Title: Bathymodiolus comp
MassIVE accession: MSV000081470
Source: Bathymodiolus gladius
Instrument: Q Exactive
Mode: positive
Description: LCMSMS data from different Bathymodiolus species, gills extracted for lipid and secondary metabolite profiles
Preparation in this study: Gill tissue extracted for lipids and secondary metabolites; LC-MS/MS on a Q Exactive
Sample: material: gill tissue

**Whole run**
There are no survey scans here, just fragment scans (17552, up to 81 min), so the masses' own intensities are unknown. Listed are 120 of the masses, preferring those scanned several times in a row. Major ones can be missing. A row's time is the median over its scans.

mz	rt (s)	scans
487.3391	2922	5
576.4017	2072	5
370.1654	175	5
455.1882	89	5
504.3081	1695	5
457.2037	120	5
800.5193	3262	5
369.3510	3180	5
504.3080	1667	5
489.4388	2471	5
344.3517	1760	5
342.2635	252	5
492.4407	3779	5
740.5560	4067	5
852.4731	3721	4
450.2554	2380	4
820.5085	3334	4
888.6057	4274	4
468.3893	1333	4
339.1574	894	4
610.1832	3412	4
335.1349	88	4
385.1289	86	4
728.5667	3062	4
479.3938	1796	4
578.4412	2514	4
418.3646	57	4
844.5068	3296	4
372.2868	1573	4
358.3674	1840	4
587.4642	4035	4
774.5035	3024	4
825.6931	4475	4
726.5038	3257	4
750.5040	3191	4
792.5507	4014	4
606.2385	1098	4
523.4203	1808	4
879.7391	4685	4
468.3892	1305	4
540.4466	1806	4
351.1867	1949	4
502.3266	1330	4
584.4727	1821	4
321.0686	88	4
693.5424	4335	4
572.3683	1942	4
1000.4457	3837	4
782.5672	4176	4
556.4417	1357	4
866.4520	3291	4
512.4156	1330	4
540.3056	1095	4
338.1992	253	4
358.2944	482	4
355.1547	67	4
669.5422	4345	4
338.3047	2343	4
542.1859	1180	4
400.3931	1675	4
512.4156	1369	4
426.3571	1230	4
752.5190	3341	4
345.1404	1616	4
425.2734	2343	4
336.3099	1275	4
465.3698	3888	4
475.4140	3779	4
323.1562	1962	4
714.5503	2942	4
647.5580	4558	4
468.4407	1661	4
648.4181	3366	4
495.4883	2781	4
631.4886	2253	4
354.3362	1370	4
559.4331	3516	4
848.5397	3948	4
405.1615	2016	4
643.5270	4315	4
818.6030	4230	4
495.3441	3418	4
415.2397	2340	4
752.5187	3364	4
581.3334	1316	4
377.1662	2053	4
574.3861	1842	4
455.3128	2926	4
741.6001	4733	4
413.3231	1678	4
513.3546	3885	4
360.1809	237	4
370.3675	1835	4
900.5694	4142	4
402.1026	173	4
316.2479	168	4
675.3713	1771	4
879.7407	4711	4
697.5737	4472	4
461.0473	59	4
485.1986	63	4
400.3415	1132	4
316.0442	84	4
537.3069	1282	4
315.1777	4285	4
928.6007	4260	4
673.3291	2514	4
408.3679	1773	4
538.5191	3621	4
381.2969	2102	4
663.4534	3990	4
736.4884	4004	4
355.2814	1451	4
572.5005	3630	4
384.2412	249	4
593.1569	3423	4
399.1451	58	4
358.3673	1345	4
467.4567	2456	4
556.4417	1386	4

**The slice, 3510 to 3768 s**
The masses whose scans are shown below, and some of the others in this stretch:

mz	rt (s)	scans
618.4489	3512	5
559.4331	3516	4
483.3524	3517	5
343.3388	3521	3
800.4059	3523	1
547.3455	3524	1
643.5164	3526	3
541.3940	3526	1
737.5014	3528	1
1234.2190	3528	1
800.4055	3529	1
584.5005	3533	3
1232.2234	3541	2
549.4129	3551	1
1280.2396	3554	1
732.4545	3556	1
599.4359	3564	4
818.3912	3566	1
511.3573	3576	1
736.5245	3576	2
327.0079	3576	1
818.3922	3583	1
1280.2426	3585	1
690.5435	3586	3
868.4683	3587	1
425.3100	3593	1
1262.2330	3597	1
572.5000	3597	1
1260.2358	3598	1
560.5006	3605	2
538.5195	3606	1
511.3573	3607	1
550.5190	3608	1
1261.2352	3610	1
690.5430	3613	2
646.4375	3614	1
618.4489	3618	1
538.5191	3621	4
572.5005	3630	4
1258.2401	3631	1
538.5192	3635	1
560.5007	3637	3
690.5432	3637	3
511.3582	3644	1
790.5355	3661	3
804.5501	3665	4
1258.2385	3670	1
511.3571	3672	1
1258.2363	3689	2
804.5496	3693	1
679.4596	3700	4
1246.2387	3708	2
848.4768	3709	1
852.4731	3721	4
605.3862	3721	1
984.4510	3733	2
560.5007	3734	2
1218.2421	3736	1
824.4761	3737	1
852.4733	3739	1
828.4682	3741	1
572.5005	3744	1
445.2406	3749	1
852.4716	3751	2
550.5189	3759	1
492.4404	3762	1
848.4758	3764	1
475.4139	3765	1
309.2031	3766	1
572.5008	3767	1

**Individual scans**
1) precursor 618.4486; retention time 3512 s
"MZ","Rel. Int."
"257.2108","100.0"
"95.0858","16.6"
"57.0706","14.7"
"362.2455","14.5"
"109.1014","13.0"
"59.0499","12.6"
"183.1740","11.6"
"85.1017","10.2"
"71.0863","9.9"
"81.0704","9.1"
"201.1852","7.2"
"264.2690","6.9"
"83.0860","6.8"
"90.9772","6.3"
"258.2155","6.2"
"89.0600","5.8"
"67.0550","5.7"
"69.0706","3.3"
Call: A weak lead: PE O-28:2, C33H64NO7P, [M+H]+. Estimated probability 0.67.
Annotated peaks:
- 57.0706: C4H9+
- 59.0499: C3H7O+
- 67.0550: C5H7+
- 71.0863: C5H11+
- 81.0704: C6H9+
- 83.0860: C6H11+
- 85.1017: C6H13+
- 95.0858: C7H11+
- 109.1014: C8H13+
- 183.1740: C12H23O+
- 201.1852: C12H25O2+
- 257.2108: C15H29O3+
- 264.2690: C18H34N+
- 362.2455: C18H37NO4P+

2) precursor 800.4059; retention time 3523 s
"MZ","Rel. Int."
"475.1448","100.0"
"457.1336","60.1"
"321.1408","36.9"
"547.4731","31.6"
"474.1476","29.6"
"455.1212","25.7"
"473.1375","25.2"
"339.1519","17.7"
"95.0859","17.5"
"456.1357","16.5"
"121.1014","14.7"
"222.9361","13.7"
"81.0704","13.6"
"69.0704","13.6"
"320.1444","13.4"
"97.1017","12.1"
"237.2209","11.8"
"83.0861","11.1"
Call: By mass alone: 121.1014 C9H13+, 97.1017 C7H13+, 95.0859 C7H11+, 83.0861 C6H11+, 81.0704 C6H9+, 69.0704 C5H9+. No confident formula. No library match.

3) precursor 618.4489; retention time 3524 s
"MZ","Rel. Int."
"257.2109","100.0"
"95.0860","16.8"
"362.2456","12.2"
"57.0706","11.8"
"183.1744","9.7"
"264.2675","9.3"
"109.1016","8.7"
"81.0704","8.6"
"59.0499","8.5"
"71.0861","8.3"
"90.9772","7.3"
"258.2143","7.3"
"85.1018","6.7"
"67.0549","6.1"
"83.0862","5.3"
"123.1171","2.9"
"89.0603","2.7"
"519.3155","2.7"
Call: A weak lead: PE O-28:2, C33H64NO7P, [M+H]+. Estimated probability 0.67.
Annotated peaks:
- 57.0706: C4H9+
- 59.0499: C3H7O+
- 67.0549: C5H7+
- 71.0861: C5H11+
- 81.0704: C6H9+
- 83.0862: C6H11+
- 85.1018: C6H13+
- 95.0860: C7H11+
- 109.1016: C8H13+
- 183.1744: C12H23O+
- 257.2109: C15H29O3+
- 362.2456: C18H37NO4P+

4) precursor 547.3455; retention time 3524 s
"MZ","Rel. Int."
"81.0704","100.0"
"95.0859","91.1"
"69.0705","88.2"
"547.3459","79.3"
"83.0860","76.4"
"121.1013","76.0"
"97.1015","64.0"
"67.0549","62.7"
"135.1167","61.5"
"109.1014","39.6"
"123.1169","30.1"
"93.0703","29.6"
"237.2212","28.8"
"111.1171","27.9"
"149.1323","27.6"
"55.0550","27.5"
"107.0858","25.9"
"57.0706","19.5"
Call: Tentative composition C26H52NaO10+. This ion alone may not settle the call. Estimated probability 0.57.
Annotated peaks:
- 55.0550: C4H7+
- 57.0706: C4H9+
- 67.0549: C5H7+
- 69.0705: C5H9+
- 81.0704: C6H9+
- 83.0860: C6H11+
- 93.0703: C7H9+
- 95.0859: C7H11+
- 97.1015: C7H13+
- 107.0858: C8H11+
- 109.1014: C8H13+
- 111.1171: C8H15+
- 121.1013: C9H13+
- 123.1169: C9H15+
- 135.1167: C10H15+
- 149.1323: C11H17+
- 237.2212: C16H29O+
- 547.3459: precursor

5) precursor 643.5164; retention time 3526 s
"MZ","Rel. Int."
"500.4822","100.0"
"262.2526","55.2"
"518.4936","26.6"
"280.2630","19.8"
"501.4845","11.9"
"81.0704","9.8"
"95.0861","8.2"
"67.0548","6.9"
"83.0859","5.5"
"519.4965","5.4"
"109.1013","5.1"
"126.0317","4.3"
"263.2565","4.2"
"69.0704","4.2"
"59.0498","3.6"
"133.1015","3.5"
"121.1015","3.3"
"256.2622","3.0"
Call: [M+H]+ of C36H71N2O5P; a weak lead is CCCCCCCCCC=CCCC=CC(O)C(COP(=O)(O)CCN)NC(=O)CCCCCCCCCCCCCCC or something close to it. Estimated probability 0.52. Class: Sphingolipids.
Annotated peaks:
- 67.0548: C5H7+
- 69.0704: C5H9+
- 81.0704: C6H9+
- 83.0859: C6H11+
- 95.0861: C7H11+
- 109.1013: C8H13+
- 126.0317: C2H9NO3P+
- 500.4822: C34H62NO+
- 518.4936: C34H64NO2+ (C2H8NO3P lost)
Candidates for C36H71N2O5P [M+H]+, with the chance of each:
- 0.28 CCCCCCCCCC=CCCC=CC(O)C(COP(=O)(O)CCN)NC(=O)CCCCCCCCCCCCCCC
- 0.72 none of these

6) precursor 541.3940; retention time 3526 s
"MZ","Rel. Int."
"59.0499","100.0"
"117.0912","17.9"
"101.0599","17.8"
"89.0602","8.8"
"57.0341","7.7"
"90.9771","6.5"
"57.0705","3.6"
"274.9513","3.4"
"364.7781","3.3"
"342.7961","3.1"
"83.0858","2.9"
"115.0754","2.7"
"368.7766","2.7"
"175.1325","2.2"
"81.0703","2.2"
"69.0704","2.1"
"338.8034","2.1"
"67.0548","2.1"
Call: Likely PPG (9), CC(O)COC(C)COC(C)COC(C)COC(C)COC(C)COC(C)COC(C)COC(C)CO (C27H56O10, [M+H]+). Estimated probability 0.71. Class: Organooxygen compounds.
Annotated peaks:
- 57.0341: C3H5O+
- 59.0499: C3H7O+
- 89.0602: C4H9O2+ (*COC(C)CO)
- 101.0599: C5H9O2+
- 117.0912: C6H13O2+
Candidates for C27H56O10 [M+H]+, with the chance of each:
- 0.71 PPG (9), CC(O)COC(C)COC(C)COC(C)COC(C)COC(C)COC(C)COC(C)COC(C)CO
- 0.29 none of these

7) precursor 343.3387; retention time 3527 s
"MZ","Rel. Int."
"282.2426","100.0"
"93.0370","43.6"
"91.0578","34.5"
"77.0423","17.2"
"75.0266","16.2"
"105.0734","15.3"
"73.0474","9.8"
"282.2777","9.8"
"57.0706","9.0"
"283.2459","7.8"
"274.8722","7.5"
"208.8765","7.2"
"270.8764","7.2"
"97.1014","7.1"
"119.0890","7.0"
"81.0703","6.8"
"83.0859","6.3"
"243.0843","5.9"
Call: By mass alone: 97.1014 C7H13+, 83.0859 C6H11+, 81.0703 C6H9+, 57.0706 C4H9+. No confident formula. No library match.

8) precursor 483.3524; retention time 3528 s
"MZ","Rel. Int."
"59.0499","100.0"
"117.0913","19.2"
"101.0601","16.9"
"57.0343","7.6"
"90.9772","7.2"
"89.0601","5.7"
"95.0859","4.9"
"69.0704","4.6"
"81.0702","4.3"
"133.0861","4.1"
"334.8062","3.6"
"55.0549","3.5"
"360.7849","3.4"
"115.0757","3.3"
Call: Likely PPG (8), CC(O)COC(C)COC(C)COC(C)COC(C)COC(C)COC(C)COC(C)CO or a close isomer (C24H50O9, [M+H]+). Estimated probability 0.79. Class: Organooxygen compounds.
Annotated peaks:
- 57.0343: C3H5O+
- 59.0499: C3H7O+
- 69.0704: C5H9+
- 81.0702: C6H9+
- 89.0601: C4H9O2+
- 95.0859: C7H11+
- 101.0601: C5H9O2+
- 117.0913: C6H13O2+
- 133.0861: C6H13O3+
Candidates for C24H50O9 [M+H]+, with the chance of each:
- 0.21 PPG (8), CC(O)COC(C)COC(C)COC(C)COC(C)COC(C)COC(C)COC(C)CO
- 0.13 CC(O)COC(C)COC(C)COC(C)COCC(C)OCC(C)OCC(C)OCC(C)O
- 0.66 none of these

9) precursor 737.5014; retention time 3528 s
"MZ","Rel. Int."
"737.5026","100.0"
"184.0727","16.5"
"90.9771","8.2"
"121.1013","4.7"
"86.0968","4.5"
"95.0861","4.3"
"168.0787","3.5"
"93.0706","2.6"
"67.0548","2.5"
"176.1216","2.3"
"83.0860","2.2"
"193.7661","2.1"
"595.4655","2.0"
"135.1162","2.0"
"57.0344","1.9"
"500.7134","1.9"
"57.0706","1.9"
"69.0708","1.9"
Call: By mass alone: 121.1013 C9H13+, 95.0861 C7H11+, 93.0706 C7H9+, 86.0968 C5H12N+, 83.0860 C6H11+, 67.0548 C5H7+, 57.0706 C4H9+. No confident formula. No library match.

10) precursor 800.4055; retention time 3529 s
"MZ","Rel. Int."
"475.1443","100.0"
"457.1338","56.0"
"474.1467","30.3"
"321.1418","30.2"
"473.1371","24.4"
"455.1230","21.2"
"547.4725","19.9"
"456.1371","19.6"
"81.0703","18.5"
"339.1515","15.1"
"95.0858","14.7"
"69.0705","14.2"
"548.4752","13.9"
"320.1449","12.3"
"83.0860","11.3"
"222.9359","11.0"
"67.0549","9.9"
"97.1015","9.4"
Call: By mass alone: 97.1015 C7H13+, 95.0858 C7H11+, 83.0860 C6H11+, 81.0703 C6H9+, 69.0705 C5H9+, 67.0549 C5H7+. No confident formula. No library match.

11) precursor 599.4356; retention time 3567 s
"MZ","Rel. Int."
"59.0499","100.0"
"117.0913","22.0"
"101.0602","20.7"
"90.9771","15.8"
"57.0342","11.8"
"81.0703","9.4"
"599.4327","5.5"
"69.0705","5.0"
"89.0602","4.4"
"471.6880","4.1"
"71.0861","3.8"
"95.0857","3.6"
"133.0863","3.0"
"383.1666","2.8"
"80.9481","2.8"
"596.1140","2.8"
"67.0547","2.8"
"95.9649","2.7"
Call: [M+H]+ of C30H62O11; a weak lead is CC(O)COC(C)COC(C)COC(C)COC(C)COCC(C)OCC(C)OCC(C)OCC(C)OCC(C)O or something close to it. Estimated probability 0.52. Class: Organooxygen compounds.
Annotated peaks:
- 57.0342: C3H5O+
- 59.0499: C3H7O+
- 69.0705: C5H9+
- 81.0703: C6H9+
- 89.0602: C4H9O2+
- 101.0602: C5H9O2+
- 117.0913: C6H13O2+
- 599.4327: precursor

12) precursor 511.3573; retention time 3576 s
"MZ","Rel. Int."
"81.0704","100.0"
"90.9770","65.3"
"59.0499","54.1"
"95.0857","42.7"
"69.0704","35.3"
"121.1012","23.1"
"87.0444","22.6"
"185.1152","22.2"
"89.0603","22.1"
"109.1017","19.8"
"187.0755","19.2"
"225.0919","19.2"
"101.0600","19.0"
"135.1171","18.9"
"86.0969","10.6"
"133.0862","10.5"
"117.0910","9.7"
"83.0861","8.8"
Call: By mass alone: 135.1171 C10H15+, 133.0862 C6H13O3+, 121.1012 C9H13+, 117.0910 C6H13O2+, 109.1017 C8H13+, 101.0600 C5H9O2+, 95.0857 C7H11+, 89.0603 C4H9O2+, 87.0444 C4H7O2+, 86.0969 C5H12N+, 83.0861 C6H11+, 81.0704 C6H9+, 69.0704 C5H9+. Commonly read as 89.0603 (polyethylene glycol unit), though other structures fit. No confident formula. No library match.

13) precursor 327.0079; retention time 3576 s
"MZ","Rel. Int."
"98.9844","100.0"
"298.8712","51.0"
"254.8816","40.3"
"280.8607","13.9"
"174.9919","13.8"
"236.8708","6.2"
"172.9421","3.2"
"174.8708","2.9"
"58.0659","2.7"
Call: Tentative composition C9H19Cl3O4P+. Estimated probability 0.66. Class: Organic phosphoric acids and derivatives.
Candidates for C9H18Cl3O4P [M+H]+, with the chance of each:
- 0.22 Tris(1-chloro-2-propyl)phosphate, CC(CCl)OP(=O)(OC(C)CCl)OC(C)CCl
- 0.78 none of these

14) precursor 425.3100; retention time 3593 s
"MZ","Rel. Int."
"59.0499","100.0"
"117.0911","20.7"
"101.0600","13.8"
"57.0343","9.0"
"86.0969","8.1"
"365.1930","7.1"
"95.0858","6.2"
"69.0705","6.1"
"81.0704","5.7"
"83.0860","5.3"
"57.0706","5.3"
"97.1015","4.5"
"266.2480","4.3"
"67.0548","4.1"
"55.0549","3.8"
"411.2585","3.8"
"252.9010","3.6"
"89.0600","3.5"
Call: Likely PPG (7), CC(O)COC(C)COC(C)COC(C)COC(C)COC(C)COC(C)CO or a close isomer (C21H44O8, [M+H]+). Estimated probability 0.90. Class: Organooxygen compounds.
Annotated peaks:
- 57.0343: C3H5O+
- 57.0706: C4H9+
- 59.0499: C3H7O+
- 67.0548: C5H7+
- 69.0705: C5H9+
- 81.0704: C6H9+
- 83.0860: C6H11+
- 95.0858: C7H11+
- 97.1015: C7H13+
- 101.0600: C5H9O2+
- 117.0911: C6H13O2+
Candidates for C21H44O8 [M+H]+, with the chance of each:
- 0.46 PPG (7), CC(O)COC(C)COC(C)COC(C)COC(C)COC(C)COC(C)CO
- 0.54 none of these

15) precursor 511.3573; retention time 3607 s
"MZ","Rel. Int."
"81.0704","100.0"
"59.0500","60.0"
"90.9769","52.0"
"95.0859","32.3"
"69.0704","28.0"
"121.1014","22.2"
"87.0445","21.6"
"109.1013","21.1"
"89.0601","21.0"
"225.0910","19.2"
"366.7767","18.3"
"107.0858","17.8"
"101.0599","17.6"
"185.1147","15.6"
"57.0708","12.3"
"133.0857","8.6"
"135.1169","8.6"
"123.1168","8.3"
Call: By mass alone: 135.1169 C10H15+, 123.1168 C9H15+, 121.1014 C9H13+, 109.1013 C8H13+, 107.0858 C8H11+, 101.0599 C5H9O2+, 95.0859 C7H11+, 89.0601 C4H9O2+, 87.0445 C4H7O2+, 81.0704 C6H9+, 69.0704 C5H9+. Commonly read as 89.0601 (polyethylene glycol unit), though other structures fit. No confident formula. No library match.

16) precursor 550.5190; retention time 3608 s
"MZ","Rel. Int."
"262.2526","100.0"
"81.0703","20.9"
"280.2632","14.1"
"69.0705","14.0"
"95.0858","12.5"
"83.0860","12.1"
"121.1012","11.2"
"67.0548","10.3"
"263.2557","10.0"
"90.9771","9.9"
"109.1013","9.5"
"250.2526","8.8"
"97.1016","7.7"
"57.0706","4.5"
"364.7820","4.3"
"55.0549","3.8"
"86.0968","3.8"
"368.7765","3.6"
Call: The ion is C35H68NO3+.

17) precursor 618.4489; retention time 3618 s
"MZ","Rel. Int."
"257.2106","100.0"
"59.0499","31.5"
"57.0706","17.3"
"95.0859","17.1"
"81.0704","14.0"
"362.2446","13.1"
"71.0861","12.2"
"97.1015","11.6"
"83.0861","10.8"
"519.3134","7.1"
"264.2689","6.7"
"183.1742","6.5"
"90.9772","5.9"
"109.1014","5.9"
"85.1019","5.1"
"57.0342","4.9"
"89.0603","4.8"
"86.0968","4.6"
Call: The ion is C33H65NO7P+. Estimated probability 0.94. Class: Glycerophospholipids.
Annotated peaks:
- 57.0342: C3H5O+
- 57.0706: C4H9+
- 59.0499: C3H7O+
- 71.0861: C5H11+
- 81.0704: C6H9+
- 83.0861: C6H11+
- 85.1019: C6H13+
- 86.0968: C5H12N+
- 95.0859: C7H11+
- 97.1015: C7H13+
- 109.1014: C8H13+
- 183.1742: C12H23O+
- 264.2689: C18H34N+

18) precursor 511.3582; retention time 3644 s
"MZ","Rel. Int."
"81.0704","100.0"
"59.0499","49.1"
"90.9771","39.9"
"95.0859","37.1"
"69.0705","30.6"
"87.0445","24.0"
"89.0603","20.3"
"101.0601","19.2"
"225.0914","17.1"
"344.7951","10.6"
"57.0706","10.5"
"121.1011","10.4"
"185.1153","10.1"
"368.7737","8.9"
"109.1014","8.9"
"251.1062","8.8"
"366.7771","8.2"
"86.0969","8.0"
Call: By mass alone: 121.1011 C9H13+, 109.1014 C8H13+, 101.0601 C5H9O2+, 95.0859 C7H11+, 89.0603 C4H9O2+, 87.0445 C4H7O2+, 86.0969 C5H12N+, 81.0704 C6H9+, 69.0705 C5H9+, 57.0706 C4H9+. Commonly read as 89.0603 (polyethylene glycol unit), though other structures fit. No confident formula. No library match.

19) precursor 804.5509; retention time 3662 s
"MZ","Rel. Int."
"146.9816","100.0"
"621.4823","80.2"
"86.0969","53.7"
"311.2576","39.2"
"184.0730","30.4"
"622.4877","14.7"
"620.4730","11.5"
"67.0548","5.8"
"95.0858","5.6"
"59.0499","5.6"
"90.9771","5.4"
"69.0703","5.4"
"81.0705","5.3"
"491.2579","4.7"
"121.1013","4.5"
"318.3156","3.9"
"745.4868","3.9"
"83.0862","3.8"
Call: Likely formula C44H80NO8P ([M+Na]+, ion C44H80NNaO8P+). Estimated probability 0.89. Class: Glycerophospholipids.
Annotated peaks:
- 59.0499: C3H7O+
- 67.0548: C5H7+
- 69.0703: C5H9+
- 81.0705: C6H9+
- 86.0969: C5H12N+
- 95.0858: C7H11+
- 121.1013: C9H13+
- 146.9816: C2H5NaO4P+
- 311.2576: C17H36NaO3+

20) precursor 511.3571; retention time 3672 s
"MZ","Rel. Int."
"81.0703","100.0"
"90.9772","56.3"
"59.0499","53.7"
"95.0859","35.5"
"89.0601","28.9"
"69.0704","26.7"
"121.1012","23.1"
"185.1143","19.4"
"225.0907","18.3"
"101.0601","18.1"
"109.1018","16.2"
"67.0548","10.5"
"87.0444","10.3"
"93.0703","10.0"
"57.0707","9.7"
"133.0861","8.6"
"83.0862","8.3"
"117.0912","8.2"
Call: By mass alone: 133.0861 C6H13O3+, 121.1012 C9H13+, 117.0912 C6H13O2+, 109.1018 C8H13+, 101.0601 C5H9O2+, 95.0859 C7H11+, 93.0703 C7H9+, 89.0601 C4H9O2+, 87.0444 C4H7O2+, 83.0862 C6H11+, 81.0703 C6H9+, 69.0704 C5H9+, 67.0548 C5H7+. Commonly read as 89.0601 (polyethylene glycol unit), though other structures fit. No confident formula. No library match.

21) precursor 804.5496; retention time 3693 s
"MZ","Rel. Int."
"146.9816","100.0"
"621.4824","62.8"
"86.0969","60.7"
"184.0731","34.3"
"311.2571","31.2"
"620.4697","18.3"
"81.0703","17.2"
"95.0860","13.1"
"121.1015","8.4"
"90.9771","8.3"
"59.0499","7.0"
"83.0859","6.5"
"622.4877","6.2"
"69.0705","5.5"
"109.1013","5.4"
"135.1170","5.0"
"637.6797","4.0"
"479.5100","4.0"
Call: Likely formula C44H80NO8P ([M+Na]+, ion C44H80NNaO8P+). Estimated probability 0.89. Class: Glycerophospholipids.
Annotated peaks:
- 59.0499: C3H7O+
- 69.0705: C5H9+
- 81.0703: C6H9+
- 83.0859: C6H11+
- 86.0969: C5H12N+
- 95.0860: C7H11+
- 109.1013: C8H13+
- 121.1015: C9H13+
- 135.1170: C10H15+
- 146.9816: C2H5NaO4P+
- 311.2571: C17H36NaO3+

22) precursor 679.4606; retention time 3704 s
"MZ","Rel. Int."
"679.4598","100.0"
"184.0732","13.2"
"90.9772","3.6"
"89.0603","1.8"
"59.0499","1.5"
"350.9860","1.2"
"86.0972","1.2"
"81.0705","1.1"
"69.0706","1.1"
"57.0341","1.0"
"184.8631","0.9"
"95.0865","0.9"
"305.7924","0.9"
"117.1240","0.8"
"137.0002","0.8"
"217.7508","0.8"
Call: By mass alone: 89.0603 C4H9O2+, 86.0972 C5H12N+, 81.0705 C6H9+, 69.0706 C5H9+, 57.0341 C3H5O+. No confident formula. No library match.

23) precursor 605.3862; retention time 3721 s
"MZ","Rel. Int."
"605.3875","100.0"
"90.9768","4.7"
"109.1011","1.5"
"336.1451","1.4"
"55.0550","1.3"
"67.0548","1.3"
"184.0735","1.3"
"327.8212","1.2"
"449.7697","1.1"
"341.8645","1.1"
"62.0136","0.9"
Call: By mass alone: 109.1011 C8H13+, 67.0548 C5H7+. No confident formula. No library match.

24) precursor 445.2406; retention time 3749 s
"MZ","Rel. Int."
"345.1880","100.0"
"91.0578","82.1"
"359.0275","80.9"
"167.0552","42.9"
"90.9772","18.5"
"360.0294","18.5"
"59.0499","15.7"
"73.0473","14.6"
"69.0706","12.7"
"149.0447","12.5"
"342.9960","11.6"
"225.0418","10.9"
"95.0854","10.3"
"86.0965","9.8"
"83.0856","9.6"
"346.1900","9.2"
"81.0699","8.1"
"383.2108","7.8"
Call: By mass alone: 149.0447 C5H9O5+, 95.0854 C7H11+, 86.0965 C5H12N+, 83.0856 C6H11+, 81.0699 C6H9+, 69.0706 C5H9+. No confident formula. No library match.

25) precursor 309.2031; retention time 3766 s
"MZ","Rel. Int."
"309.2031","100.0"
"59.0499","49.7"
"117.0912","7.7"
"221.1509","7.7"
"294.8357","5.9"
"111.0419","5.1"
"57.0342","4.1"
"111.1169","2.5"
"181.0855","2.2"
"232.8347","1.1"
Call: [M+Na]+ of C16H30O4; a weak lead is 2,2,4-Trimethyl-1,3-pentadienol diisobutyrate, CC(C)C(=O)OCC(C)(C)C(OC(=O)C(C)C)C(C)C or something close to it. Estimated probability 0.61.
Annotated peaks:
- 57.0342: C3H5O+
- 59.0499: C3H7O+
- 111.0419: C4H8NaO2+ (C12H22O2 lost)
- 111.1169: C8H15+ (C8H15NaO4 lost)
- 117.0912: C6H13O2+ (C10H17NaO2 lost)
- 221.1509: C12H22NaO2+ (C4H8O2 lost)
- 309.2031: precursor
Candidates for C16H30O4 [M+Na]+, with the chance of each:
- 0.30 2,2,4-Trimethyl-1,3-pentadienol diisobutyrate, CC(C)C(=O)OCC(C)(C)C(OC(=O)C(C)C)C(C)C
- 0.70 none of these

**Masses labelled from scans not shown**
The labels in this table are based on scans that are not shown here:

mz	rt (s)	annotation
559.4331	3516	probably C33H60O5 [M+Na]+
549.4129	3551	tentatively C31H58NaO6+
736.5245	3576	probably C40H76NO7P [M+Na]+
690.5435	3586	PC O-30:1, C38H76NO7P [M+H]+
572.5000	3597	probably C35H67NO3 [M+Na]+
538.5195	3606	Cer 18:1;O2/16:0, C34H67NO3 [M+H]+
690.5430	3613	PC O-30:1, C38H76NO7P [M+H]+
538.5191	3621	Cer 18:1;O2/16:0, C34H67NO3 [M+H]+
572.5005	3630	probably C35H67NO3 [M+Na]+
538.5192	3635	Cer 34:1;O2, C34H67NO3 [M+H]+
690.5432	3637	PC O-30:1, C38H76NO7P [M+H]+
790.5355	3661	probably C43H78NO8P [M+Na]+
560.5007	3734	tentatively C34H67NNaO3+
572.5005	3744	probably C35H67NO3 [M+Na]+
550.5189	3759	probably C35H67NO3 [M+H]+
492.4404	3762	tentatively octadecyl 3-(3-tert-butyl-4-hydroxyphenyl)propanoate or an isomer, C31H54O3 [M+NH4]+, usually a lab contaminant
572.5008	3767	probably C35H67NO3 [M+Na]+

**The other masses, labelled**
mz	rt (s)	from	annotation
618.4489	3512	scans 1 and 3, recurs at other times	tentatively PE O-28:2, C33H64NO7P [M+H]+ (perhaps background, or a peak's tail)
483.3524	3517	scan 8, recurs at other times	likely PPG (8) or an isomer, C24H50O9 [M+H]+, usually a lab contaminant (perhaps background, or a peak's tail)
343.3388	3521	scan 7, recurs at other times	unlabelled (perhaps background, or a peak's tail)
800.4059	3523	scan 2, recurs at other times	unlabelled (perhaps background, or a peak's tail)
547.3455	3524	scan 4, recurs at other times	tentatively C26H52NaO10+ (perhaps background, or a peak's tail)
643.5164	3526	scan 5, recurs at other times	tentatively CCCCCCCCCC=CCCC=CC(O)C(COP(=O)(O)CCN)NC(=O)CCCCCCCCCCCCCCC or an isomer, C36H71N2O5P [M+H]+ (perhaps background, or a peak's tail)
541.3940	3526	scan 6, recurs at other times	likely PPG (9), C27H56O10 [M+H]+, usually a lab contaminant (perhaps background, or a peak's tail)
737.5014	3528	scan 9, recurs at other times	unlabelled (perhaps background, or a peak's tail)
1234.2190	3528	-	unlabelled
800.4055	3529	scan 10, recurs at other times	unlabelled (perhaps background, or a peak's tail)
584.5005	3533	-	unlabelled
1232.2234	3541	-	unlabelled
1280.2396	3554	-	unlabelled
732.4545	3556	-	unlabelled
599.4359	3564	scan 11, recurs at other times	tentatively CC(O)COC(C)COC(C)COC(C)COC(C)COCC(C)OCC(C)OCC(C)OCC(C)OCC(C)O or an isomer, C30H62O11 [M+H]+, usually a lab contaminant (perhaps background, or a peak's tail)
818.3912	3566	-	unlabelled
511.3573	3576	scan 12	unlabelled
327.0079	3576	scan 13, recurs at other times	tentatively C9H19Cl3O4P+ (perhaps background, or a peak's tail)
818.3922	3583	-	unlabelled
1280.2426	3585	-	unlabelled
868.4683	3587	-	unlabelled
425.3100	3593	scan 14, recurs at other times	likely PPG (7) or an isomer, C21H44O8 [M+H]+, usually a lab contaminant (perhaps background, or a peak's tail)
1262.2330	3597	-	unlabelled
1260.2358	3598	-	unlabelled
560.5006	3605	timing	probably [M+Na]+ of the molecule that gives 538.5195 (Cer 18:1;O2/16:0)
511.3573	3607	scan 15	unlabelled
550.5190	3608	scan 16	probably C35H68NO3+
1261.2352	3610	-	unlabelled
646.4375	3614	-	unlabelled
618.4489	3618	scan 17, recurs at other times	C33H65NO7P+ (perhaps background, or a peak's tail)
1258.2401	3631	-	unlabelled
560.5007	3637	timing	probably [M+Na]+ of the molecule that gives 538.5192 (Cer 34:1;O2)
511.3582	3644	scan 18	unlabelled
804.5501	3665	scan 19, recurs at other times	probably C44H80NO8P [M+Na]+ (perhaps background, or a peak's tail)
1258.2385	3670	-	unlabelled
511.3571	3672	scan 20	unlabelled
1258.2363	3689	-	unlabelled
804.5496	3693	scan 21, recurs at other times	probably C44H80NO8P [M+Na]+ (perhaps background, or a peak's tail)
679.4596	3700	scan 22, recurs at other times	unlabelled (perhaps background, or a peak's tail)
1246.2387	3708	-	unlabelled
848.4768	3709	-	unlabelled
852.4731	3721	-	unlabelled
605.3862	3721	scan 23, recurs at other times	unlabelled (perhaps background, or a peak's tail)
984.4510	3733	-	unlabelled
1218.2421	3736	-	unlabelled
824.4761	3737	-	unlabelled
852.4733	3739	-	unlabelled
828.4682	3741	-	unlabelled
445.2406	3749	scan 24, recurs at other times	unlabelled (perhaps background, or a peak's tail)
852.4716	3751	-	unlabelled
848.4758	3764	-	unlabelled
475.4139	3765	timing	probably [M+H]+ of the molecule that gives 492.4404 (C31H54O3), usually a lab contaminant
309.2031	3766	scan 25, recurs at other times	tentatively 2,2,4-Trimethyl-1,3-pentadienol diisobutyrate or an isomer, C16H30O4 [M+Na]+, usually a lab contaminant (perhaps background, or a peak's tail)

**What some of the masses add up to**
- At 3606 s, 2 masses probably come from one molecule, Cer 18:1;O2/16:0 (C34H67NO3): 538.5195 [M+H]+ and 560.5006 [M+Na]+.
- At 3635 s, 2 masses probably come from one molecule, Cer 34:1;O2 (C34H67NO3): 538.5192 [M+H]+ and 560.5007 [M+Na]+.
- At 3762 s, 2 masses probably come from one molecule, tentatively octadecyl 3-(3-tert-butyl-4-hydroxyphenyl)propanoate or an isomer (C31H54O3), usually a lab contaminant: 492.4404 [M+NH4]+ and 475.4139 [M+H]+.